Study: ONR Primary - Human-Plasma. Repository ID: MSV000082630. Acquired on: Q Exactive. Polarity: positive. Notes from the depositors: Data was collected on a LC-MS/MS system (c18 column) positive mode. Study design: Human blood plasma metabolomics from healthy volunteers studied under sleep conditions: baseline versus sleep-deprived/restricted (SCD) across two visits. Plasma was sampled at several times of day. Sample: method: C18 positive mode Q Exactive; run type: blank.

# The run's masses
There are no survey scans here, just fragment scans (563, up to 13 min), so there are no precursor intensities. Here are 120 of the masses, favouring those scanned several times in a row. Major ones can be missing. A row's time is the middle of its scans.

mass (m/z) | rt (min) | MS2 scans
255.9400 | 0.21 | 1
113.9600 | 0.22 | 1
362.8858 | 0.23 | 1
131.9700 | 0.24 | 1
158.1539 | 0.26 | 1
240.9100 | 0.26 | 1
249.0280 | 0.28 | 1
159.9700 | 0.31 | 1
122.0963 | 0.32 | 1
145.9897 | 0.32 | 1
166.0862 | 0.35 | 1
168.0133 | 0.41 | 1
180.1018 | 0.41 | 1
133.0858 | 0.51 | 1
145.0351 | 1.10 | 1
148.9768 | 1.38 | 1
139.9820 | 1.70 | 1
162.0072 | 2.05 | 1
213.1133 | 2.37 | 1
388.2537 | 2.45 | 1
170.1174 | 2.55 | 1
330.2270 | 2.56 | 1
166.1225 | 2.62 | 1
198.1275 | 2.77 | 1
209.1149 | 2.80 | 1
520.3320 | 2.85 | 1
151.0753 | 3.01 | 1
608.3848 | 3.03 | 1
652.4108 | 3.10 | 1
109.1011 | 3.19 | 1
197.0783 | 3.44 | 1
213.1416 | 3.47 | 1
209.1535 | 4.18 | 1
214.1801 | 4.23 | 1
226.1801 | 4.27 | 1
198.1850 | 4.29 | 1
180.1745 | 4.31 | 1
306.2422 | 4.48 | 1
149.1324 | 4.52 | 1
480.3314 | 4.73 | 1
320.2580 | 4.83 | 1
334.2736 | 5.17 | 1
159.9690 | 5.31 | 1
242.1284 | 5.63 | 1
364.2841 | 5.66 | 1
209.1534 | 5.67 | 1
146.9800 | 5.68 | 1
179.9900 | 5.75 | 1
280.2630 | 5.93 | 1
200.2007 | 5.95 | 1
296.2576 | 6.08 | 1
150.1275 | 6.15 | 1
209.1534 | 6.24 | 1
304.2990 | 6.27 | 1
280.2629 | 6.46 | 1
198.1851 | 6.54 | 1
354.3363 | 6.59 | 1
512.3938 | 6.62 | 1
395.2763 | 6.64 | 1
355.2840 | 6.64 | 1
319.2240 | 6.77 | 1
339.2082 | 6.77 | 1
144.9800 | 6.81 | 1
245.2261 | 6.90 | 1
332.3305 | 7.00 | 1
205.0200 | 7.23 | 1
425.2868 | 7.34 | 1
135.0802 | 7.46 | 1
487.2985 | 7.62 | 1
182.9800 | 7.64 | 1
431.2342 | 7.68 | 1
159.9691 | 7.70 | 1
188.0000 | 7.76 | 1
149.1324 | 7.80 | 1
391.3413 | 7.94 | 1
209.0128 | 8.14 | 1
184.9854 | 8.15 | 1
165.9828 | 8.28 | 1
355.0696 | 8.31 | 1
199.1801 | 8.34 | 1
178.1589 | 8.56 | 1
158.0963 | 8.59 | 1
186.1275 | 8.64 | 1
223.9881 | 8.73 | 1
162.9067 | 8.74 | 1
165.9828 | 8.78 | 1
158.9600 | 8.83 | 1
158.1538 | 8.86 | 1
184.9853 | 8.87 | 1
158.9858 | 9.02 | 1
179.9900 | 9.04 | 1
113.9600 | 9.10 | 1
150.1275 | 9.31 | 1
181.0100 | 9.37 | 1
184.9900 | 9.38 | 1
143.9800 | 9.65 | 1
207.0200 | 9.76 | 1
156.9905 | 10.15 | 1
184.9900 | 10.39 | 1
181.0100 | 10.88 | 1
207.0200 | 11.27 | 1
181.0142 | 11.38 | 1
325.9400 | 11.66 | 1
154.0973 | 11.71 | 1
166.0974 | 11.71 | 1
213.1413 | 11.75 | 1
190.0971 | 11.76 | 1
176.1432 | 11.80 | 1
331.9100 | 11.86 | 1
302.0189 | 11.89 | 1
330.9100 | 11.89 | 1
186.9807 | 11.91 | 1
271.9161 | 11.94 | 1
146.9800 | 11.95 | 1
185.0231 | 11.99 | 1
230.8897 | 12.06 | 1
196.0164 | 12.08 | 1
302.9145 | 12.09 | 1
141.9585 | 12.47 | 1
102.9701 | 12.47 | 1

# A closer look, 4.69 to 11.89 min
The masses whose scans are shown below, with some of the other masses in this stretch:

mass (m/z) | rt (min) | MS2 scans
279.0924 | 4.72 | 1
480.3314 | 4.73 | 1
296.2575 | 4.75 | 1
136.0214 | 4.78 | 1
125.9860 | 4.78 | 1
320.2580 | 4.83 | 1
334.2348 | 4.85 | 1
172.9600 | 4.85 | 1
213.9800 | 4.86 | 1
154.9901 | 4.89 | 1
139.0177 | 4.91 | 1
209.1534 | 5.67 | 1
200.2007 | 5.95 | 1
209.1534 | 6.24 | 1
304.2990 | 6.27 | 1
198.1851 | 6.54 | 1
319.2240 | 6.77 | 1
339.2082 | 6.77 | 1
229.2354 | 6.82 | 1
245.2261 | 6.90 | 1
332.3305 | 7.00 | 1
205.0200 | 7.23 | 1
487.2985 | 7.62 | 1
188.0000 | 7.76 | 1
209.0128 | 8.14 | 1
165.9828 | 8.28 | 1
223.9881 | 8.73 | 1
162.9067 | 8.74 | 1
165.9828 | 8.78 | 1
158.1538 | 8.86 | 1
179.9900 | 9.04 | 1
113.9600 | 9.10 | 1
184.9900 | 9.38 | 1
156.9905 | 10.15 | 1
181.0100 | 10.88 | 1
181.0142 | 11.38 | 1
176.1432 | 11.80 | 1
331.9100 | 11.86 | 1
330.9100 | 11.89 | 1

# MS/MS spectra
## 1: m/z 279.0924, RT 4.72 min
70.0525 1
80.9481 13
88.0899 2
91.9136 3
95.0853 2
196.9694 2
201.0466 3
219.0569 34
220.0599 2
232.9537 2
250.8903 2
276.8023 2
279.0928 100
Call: Tentative composition C18H16OP+.

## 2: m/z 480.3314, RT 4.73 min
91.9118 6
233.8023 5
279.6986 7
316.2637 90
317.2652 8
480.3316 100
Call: Tentative composition C27H46NO6+. This scan alone may not settle the call. Estimated probability 0.90.
Annotated peaks:
316.2637: C21H34NO+
480.3316: C27H46NO6+ precursor

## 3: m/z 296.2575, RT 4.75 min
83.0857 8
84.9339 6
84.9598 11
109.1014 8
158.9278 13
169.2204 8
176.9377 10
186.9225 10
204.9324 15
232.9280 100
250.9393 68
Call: Likely inorganic or metal-containing ion. Estimated probability 0.80.

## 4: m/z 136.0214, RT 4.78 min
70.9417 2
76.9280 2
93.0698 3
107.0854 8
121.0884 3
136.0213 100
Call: Tentative composition C7H6NS+.

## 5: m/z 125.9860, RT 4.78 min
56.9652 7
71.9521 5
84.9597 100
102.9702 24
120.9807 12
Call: Likely calcium adduct ion: CaC3H4NO2+. Estimated probability 0.65.

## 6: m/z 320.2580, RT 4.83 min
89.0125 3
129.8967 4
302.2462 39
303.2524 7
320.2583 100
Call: Composition C20H34NO2+; not identified further.

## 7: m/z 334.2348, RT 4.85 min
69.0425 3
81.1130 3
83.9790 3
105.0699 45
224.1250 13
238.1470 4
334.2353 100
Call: Tentative composition C18H33NNaO3+. Estimated probability 0.51.
Possible structures for C18H33NO3 [M+Na]+ (probability):
COC(=O)C(C)CN(C(=O)CC(C)C)C1CCCCCCC1 (0.12)
CON(C)C(=O)CC1C(C)(O)CCC2C(C)(C)CCCC21C (0.03)
other (0.85)
Annotated peaks:
105.0699: C8H9+
224.1250: C10H19NNaO3+
334.2353: C18H33NNaO3+ precursor

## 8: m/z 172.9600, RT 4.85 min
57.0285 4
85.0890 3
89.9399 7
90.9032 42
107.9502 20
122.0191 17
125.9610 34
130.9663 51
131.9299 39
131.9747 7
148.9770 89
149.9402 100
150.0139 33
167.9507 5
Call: Likely inorganic or metal-containing ion. Estimated probability 0.80.

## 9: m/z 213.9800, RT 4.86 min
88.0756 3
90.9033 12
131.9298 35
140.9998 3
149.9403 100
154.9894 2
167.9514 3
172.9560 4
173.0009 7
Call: Likely inorganic or metal-containing ion. Estimated probability 0.80.

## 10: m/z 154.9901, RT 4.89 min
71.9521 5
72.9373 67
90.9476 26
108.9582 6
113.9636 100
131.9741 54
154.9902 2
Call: Likely inorganic or metal-containing ion. Estimated probability 0.80.

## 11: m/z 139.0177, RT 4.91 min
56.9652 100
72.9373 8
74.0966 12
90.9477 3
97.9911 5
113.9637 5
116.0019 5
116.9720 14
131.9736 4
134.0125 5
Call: Likely inorganic or metal-containing ion. Estimated probability 0.80.

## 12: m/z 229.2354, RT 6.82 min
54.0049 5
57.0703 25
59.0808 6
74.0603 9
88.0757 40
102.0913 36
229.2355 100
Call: Tentatively Tetradecanamide, CCCCCCCCCCCCCC(N)=O or a related isomer (C14H29NO, [M+H]+). What was isolated is the M+1 isotope of that ion. Estimated probability 0.58.

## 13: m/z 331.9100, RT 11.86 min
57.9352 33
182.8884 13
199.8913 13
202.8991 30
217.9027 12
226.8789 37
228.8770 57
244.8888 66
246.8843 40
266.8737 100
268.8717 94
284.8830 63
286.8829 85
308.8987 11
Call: Likely inorganic or metal-containing ion. Estimated probability 0.80.

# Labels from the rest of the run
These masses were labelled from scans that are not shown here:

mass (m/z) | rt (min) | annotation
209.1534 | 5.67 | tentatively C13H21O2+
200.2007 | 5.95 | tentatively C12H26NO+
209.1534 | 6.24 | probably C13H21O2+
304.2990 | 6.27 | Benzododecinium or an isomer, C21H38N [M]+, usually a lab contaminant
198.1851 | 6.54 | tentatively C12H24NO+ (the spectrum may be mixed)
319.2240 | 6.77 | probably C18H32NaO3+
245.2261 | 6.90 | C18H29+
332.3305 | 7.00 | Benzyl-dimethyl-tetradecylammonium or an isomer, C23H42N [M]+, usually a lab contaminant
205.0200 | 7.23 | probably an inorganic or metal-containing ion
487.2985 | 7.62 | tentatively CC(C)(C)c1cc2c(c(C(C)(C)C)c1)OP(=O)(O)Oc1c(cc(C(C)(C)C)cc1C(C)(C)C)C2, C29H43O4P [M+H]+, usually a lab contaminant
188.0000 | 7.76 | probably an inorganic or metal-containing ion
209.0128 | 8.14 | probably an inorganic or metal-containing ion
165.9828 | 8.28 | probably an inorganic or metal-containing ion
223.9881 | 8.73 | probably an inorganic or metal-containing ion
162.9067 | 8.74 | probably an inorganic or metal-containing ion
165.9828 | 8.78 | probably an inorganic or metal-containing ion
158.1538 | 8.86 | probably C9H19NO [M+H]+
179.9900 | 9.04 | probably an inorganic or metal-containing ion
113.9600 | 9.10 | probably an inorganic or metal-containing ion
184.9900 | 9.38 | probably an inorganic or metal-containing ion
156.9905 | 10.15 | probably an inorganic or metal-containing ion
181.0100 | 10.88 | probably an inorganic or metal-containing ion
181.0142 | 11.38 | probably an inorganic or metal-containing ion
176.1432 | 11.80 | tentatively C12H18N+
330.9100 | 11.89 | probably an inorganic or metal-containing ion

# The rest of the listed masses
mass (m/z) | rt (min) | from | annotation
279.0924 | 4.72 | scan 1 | tentatively C18H16OP+
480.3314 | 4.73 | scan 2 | tentatively C27H46NO6+
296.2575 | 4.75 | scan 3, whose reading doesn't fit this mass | unknown
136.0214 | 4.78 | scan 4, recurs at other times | tentatively C7H6NS+ (perhaps background, or a peak's tail)
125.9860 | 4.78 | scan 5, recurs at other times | probably a calcium adduct ion (perhaps background, or a peak's tail)
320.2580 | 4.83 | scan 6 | probably C20H34NO2+
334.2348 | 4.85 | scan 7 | tentatively C18H33NNaO3+
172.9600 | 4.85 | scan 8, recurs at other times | probably an inorganic or metal-containing ion (perhaps background, or a peak's tail)
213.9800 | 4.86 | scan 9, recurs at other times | probably an inorganic or metal-containing ion (perhaps background, or a peak's tail)
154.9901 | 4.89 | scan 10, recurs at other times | probably an inorganic or metal-containing ion (perhaps background, or a peak's tail)
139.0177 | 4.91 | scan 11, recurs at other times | probably an inorganic or metal-containing ion (perhaps background, or a peak's tail)
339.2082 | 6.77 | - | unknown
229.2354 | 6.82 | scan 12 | perhaps an isotope peak of C14H30NO+
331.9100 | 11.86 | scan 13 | probably an inorganic or metal-containing ion